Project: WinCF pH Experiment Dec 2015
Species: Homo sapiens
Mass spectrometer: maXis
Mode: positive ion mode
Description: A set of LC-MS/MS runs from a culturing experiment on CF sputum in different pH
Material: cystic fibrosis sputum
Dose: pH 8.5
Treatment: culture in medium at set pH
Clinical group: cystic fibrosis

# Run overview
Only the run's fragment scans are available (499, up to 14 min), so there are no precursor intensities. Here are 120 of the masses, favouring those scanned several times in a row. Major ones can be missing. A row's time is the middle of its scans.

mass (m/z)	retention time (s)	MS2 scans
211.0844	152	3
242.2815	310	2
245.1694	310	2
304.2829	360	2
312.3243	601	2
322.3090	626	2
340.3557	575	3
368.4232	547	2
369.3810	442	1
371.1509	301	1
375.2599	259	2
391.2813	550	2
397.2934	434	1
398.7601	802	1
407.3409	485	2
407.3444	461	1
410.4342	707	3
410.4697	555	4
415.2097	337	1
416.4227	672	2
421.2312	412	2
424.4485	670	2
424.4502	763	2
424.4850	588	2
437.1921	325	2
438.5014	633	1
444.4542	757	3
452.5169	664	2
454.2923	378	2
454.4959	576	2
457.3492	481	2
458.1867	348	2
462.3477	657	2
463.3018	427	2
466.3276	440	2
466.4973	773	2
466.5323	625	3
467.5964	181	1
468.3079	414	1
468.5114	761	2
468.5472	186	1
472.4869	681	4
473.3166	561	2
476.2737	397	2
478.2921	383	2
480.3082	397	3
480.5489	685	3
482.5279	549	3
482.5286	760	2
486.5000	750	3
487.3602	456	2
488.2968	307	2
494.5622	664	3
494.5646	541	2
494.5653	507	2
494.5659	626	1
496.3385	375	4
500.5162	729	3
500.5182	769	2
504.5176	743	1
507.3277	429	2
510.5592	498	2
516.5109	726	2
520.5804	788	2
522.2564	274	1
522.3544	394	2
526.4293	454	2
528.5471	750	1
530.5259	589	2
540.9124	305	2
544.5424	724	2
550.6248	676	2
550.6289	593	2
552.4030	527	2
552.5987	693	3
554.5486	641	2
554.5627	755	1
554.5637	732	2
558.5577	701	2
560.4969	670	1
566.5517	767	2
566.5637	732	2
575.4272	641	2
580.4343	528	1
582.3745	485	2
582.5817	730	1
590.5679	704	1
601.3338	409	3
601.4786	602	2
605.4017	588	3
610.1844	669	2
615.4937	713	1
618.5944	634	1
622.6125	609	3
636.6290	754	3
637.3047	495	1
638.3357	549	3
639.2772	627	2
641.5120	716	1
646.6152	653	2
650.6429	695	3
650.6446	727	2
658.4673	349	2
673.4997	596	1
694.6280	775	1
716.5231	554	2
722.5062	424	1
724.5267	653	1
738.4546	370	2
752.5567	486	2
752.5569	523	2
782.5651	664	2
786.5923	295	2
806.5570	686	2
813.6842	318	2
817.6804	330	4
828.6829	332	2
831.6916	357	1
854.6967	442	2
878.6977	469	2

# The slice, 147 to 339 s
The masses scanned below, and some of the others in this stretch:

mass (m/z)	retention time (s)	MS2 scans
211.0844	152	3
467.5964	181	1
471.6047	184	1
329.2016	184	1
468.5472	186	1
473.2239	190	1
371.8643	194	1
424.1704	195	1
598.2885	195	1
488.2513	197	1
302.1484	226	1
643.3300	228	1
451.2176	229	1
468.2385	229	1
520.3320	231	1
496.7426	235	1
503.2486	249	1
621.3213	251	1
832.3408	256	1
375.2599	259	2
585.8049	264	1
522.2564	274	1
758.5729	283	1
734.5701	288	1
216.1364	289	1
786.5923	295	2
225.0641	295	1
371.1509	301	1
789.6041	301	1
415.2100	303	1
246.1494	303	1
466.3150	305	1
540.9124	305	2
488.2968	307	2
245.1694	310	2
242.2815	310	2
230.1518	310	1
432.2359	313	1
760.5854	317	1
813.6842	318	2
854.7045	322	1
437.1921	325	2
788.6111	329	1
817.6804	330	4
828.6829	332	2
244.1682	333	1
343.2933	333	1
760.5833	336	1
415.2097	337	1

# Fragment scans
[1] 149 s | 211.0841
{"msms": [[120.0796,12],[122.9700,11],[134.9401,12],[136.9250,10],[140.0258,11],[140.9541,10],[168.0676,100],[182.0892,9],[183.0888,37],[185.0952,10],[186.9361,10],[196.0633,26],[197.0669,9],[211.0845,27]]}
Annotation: Ion formula probably C13H11N2O+. Estimated probability 0.69.
Peak formulas, by exact mass:
211.0845 C13H11N2O+ (precursor)
196.0633 C12H8N2O+•
168.0676 C11H8N2+•
Structure candidates, most likely first:
Pyocyanin, C[n+]1c2ccccc2nc2c([O-])cccc21 as [M+H]+ 25%
1-Methoxyphenazine, COc1cccc2nc3ccccc3nc12 as [M+H]+ 6%
C[n+]1c2ccccc2nc2cc(O)ccc21 as [M]+ 3%
something else 66%

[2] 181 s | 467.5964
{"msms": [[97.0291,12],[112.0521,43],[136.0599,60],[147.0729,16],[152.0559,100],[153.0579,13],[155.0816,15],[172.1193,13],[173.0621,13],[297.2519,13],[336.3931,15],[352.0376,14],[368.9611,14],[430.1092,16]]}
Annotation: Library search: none. No confident formula. Small ions: 97.0291 C5H5O2+.

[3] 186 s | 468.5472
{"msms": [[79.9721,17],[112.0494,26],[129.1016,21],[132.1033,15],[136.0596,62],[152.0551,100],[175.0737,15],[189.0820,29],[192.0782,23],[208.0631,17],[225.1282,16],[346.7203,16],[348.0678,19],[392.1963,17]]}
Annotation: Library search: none. No confident formula. Small ions: 112.0494 C4H6N3O+.

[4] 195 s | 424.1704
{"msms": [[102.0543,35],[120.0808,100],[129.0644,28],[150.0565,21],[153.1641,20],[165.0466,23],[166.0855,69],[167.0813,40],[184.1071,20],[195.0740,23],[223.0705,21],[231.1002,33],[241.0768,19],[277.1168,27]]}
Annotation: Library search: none. No confident formula. Small ions: 153.1641 C11H21+, 120.0808 C8H10N+, 102.0543 C4H8NO2+.

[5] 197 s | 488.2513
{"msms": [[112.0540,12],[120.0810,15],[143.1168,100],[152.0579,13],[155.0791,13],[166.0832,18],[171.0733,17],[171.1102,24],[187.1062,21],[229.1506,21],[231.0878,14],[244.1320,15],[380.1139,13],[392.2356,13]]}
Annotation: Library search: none. No confident formula. Small ions: 120.0810 C8H10N+.

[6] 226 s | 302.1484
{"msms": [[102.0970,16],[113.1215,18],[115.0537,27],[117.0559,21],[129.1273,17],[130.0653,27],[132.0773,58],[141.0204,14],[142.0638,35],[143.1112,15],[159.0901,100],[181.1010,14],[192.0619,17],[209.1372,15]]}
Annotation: Ion formula probably C16H20N3O3+. Estimated probability 0.63.
Peak formulas, by exact mass:
181.1010 C14H13+
159.0901 C10H11N2+
142.0638 C10H8N+
130.0653 C9H8N+
117.0559 C8H7N+•
115.0537 C9H7+
Structure candidates for C16H19N3O3 [M+H]+, most likely first:
trp-pro, NC(Cc1c[nH]c2ccccc12)C(=O)N1CCCC1C(=O)O 21%
CC(=O)C1(NC(=O)C(N)Cc2c[nH]c3ccccc23)COC1 3%
something else 76%

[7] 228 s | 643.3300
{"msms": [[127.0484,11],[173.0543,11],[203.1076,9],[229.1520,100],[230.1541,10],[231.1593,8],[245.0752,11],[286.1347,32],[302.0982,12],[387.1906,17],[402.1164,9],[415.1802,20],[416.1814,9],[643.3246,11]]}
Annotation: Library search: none. No confident formula. Small ions: 173.0543 C6H9N2O4+.

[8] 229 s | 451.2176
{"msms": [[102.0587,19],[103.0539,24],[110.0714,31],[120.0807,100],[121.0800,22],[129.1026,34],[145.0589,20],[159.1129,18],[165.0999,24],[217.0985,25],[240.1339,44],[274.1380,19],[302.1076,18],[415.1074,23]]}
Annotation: Ion formula probably C21H31N4O7+. This scan alone may not settle the call. Estimated probability 0.67.
Peak formulas, by exact mass:
302.1076 C12H18N2O7+•
274.1380 C11H20N3O5+
240.1339 C11H18N3O3+
159.1129 C7H15N2O2+
129.1026 C6H13N2O+
120.0807 C8H10N+
110.0714 C5H8N3+
103.0539 C8H7+

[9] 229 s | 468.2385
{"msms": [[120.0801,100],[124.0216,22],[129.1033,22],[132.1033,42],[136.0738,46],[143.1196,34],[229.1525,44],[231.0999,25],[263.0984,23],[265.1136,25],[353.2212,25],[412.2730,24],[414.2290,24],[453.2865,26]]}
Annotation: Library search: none. No confident formula. Small ions: 120.0801 C8H10N+.

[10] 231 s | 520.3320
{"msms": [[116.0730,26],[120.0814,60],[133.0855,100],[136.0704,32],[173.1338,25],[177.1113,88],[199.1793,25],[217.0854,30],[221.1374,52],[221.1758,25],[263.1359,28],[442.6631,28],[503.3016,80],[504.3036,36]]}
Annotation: Ion formula probably C22H50NO12+. Estimated probability 0.75.
Peak formulas, by exact mass:
503.3016 C22H47O12+ (NH3 lost)
221.1758 C14H23NO+•
221.1374 C10H21O5+
217.0854 C13H13O3+
177.1113 C8H17O4+
133.0855 C6H13O3+

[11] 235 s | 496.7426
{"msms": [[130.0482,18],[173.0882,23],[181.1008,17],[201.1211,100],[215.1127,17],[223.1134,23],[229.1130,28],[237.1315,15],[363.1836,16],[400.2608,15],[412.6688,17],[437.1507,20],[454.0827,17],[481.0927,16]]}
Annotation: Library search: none. No confident formula.

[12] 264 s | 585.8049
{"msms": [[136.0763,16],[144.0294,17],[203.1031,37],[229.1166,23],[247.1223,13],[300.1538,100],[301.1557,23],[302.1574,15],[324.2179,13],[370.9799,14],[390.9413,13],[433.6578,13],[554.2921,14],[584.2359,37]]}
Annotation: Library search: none. No confident formula. Small ions: 144.0294 C5H6NO4+, 136.0763 C8H10NO+.

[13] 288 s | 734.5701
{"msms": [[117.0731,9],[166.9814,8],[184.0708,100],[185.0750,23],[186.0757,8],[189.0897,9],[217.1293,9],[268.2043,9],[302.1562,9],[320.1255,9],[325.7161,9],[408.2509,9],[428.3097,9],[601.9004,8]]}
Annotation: Ion formula probably C40H81NO8P+.

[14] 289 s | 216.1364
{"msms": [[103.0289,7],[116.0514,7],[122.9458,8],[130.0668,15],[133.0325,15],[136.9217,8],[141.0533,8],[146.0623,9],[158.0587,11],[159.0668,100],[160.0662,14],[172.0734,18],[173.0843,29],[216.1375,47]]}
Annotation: Ion C14H18NO+, likely [M+H]+ of C14H17NO; structure open. This scan alone may not settle the call. Estimated probability 0.89.
Peak formulas, by exact mass:
216.1375 C14H18NO+ (precursor)
159.0668 C10H9NO+•
158.0587 C10H8NO+ (C4H10 lost)
Structure candidates for C14H17NO [M+H]+, most likely first:
Pseudane V, CCCCCc1cc(=O)c2ccccc2[nH]1 28%
2-isopentylquinoline-4-one, CC(C)CCc1cc(=O)c2ccccc2[nH]1 4%
something else 68%

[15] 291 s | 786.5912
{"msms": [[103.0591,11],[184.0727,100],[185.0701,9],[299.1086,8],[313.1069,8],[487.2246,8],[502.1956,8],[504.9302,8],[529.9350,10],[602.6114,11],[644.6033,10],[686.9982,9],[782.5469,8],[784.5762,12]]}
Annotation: Ion formula probably C44H85NO8P+. Estimated probability 0.58.
Peak formulas, by exact mass:
184.0727 C5H15NO4P+

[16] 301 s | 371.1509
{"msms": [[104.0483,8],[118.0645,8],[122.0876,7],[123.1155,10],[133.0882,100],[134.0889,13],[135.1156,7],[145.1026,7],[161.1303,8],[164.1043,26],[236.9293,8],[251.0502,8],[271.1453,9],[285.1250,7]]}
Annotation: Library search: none. No confident formula. Small ions: 118.0645 C8H8N+.

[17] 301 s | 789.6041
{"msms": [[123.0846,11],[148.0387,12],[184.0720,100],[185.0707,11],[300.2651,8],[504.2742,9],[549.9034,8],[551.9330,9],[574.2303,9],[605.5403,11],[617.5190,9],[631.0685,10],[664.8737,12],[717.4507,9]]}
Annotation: Ion formula probably C43H86N2O8P+.
Peak formulas, by exact mass:
184.0720 C5H15NO4P+
148.0387 C8H6NO2+

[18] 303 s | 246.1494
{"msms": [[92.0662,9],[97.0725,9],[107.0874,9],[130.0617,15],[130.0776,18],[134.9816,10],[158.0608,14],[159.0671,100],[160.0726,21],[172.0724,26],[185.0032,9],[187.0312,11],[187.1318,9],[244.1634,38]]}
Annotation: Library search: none. No confident formula.

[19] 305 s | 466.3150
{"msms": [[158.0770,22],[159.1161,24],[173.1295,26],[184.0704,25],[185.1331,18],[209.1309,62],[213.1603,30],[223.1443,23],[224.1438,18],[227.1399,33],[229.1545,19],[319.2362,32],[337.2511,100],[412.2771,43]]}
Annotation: [M+H]+ of C26H43NO6; probably glycocholic acid, CC(CCC(=O)NCC(=O)O)C1CCC2C3C(O)CC4CC(O)CCC4(C)C3CC(O)C12C or a near isomer.

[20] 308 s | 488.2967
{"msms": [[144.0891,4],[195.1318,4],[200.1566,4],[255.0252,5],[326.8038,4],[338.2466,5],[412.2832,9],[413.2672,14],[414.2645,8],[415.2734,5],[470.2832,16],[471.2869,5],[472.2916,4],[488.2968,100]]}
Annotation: Appears at about the same time as scan 19, and together they fit one molecule, C26H43NO6, as [M+H]+ there and [M+Na]+ here. Tentatively glycocholic acid, CC(CCC(=O)NCC(=O)O)C1CCC2C3C(O)CC4CC(O)CCC4(C)C3CC(O)C12C or a related isomer (C26H43NO6, [M+Na]+). Estimated probability 0.58. Class: Steroids and steroid derivatives.
Peak formulas, by exact mass:
488.2968 C26H43NNaO6+ (precursor)
470.2832 C26H41NNaO5+ (H2O lost)
414.2645 C25H36NO4+
200.1566 C15H20+•

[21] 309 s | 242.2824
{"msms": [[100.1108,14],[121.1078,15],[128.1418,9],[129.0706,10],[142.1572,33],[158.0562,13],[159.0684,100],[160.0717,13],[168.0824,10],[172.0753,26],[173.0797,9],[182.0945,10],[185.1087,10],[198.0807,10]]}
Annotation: Ion formula probably C16H36N+. Much of the strong signal is not assigned to this ion.

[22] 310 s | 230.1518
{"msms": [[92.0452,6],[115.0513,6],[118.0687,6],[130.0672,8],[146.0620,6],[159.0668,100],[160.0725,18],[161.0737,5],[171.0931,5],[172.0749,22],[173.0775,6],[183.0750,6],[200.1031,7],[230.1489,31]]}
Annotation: Ion C15H20NO+, likely [M+H]+ of C15H19NO; structure open. Estimated probability 0.92. Class: Quinolines and derivatives. This scan alone may not settle the call.
Peak formulas, by exact mass:
172.0749 C11H10NO+ (C4H10 lost)
159.0668 C10H9NO+•
Structure candidates for C15H19NO [M+H]+, most likely first:
2-hexyl-1H-quinolin-4-one, CCCCCCc1cc(=O)c2ccccc2[nH]1 (in silico) 14%
2-(2,3-dimethylbutyl)quinoline-4-one, CC(C)C(C)Cc1cc(=O)c2ccccc2[nH]1 5%
something else 81%

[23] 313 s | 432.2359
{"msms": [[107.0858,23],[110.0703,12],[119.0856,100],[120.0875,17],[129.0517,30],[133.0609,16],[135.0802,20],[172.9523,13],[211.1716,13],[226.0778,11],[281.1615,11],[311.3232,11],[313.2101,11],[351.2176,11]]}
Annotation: Ion formula probably C24H34NO6+. Estimated probability 0.84.
Peak formulas, by exact mass:
281.1615 C15H23NO4+•
226.0778 C18H10+•
135.0802 C9H11O+
119.0856 C9H11+
107.0858 C8H11+

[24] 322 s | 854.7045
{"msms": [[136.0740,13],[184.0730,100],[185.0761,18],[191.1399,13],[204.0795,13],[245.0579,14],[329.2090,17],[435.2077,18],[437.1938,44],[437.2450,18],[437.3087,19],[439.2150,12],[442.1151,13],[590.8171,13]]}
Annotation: Ion formula probably C49H97N3O6P+. This ion alone may not settle the call.

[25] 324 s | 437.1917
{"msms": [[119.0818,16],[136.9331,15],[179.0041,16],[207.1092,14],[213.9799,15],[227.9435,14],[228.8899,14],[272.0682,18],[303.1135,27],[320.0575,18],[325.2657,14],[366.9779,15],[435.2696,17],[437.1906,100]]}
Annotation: Ion formula probably C24H30NaO6+. This ion alone may not settle the call. Much of the strong signal is not assigned to this ion.

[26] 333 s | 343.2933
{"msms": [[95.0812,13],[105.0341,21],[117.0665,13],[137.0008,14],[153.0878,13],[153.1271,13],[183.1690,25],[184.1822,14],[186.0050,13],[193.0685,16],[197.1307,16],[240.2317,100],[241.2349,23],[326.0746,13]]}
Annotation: Ion formula probably C19H39N2O3+. Much of the strong signal is not assigned to this ion.

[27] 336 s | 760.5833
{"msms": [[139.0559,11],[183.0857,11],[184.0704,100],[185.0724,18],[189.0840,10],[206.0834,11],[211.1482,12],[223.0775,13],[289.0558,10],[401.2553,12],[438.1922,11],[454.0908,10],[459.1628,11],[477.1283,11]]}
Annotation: Ion formula probably C42H83NO8P+.

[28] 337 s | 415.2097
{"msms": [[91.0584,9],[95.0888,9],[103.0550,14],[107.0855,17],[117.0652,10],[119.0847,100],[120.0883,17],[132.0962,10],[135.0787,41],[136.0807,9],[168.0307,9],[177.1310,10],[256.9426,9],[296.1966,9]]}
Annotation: Ion C24H31O6+, likely [M+H]+ of C24H30O6; structure open. Estimated probability 0.80.
Peak formulas, by exact mass:
119.0847 C9H11+
107.0855 C8H11+
103.0550 C8H7+
Structure candidates, most likely first:
Dimethyldibenzylidene sorbitol, Cc1ccc(C2OC3COC(c4ccc(C)c(C)c4)OC3C(C(O)CO)O2)cc1C as [M+H]+ 8%
COCC(Cc1ccc(OC)c(OC)c1)C(COC)Cc1cc(OC)c2c(c1)OCO2 as [M+H-H2O]+ 6%
something else 86%

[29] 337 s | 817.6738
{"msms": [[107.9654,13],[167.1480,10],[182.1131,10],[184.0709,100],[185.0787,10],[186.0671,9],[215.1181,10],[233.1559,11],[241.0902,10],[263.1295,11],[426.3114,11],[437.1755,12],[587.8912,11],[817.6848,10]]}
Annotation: Ion formula probably C46H94N2O7P+. This scan alone may not settle the call.

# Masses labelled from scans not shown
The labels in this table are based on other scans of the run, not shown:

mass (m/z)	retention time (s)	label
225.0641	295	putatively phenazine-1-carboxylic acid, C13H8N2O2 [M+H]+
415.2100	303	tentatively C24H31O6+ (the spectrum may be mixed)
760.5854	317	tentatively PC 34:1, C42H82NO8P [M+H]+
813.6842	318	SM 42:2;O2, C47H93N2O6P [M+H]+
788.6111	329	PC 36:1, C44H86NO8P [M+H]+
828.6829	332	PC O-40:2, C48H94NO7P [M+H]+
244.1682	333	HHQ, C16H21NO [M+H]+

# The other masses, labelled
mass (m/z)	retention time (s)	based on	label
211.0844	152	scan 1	tentatively C13H11N2O+
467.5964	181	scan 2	unlabelled
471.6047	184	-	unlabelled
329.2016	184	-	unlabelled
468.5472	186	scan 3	unlabelled
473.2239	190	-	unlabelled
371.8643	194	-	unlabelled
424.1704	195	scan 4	unlabelled
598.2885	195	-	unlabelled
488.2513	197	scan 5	unlabelled
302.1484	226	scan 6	tentatively C16H20N3O3+
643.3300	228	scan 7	unlabelled
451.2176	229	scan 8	tentatively C21H31N4O7+
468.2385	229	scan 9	unlabelled
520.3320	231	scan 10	tentatively C22H50NO12+
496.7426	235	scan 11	unlabelled
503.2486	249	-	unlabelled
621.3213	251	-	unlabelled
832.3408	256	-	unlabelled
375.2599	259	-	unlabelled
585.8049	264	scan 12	unlabelled
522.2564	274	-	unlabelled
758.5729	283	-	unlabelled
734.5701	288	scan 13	tentatively C40H81NO8P+
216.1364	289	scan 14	probably C14H17NO [M+H]+
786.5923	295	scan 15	tentatively C44H85NO8P+
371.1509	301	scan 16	unlabelled
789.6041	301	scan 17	tentatively C43H86N2O8P+
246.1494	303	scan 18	unlabelled
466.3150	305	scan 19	likely glycocholic acid or an isomer, C26H43NO6 [M+H]+
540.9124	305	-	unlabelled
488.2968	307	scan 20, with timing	probably [M+Na]+ of the molecule that gives 466.3150 (likely glycocholic acid or an isomer)
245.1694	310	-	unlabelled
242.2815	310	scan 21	tentatively C16H36N+ (the spectrum may be mixed)
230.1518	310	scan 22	probably C15H19NO [M+H]+
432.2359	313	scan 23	tentatively C24H34NO6+
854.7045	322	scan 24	tentatively C49H97N3O6P+
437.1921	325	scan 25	tentatively C24H30NaO6+ (the spectrum may be mixed)
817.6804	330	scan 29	tentatively C46H94N2O7P+
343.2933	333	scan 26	tentatively C19H39N2O3+ (the spectrum may be mixed)
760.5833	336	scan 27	tentatively C42H83NO8P+
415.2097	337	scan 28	probably C24H30O6 [M+H]+

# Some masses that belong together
- At 305 s, 2 masses probably come from one molecule, likely glycocholic acid or an isomer (C26H43NO6): 466.3150 [M+H]+ and 488.2968 [M+Na]+.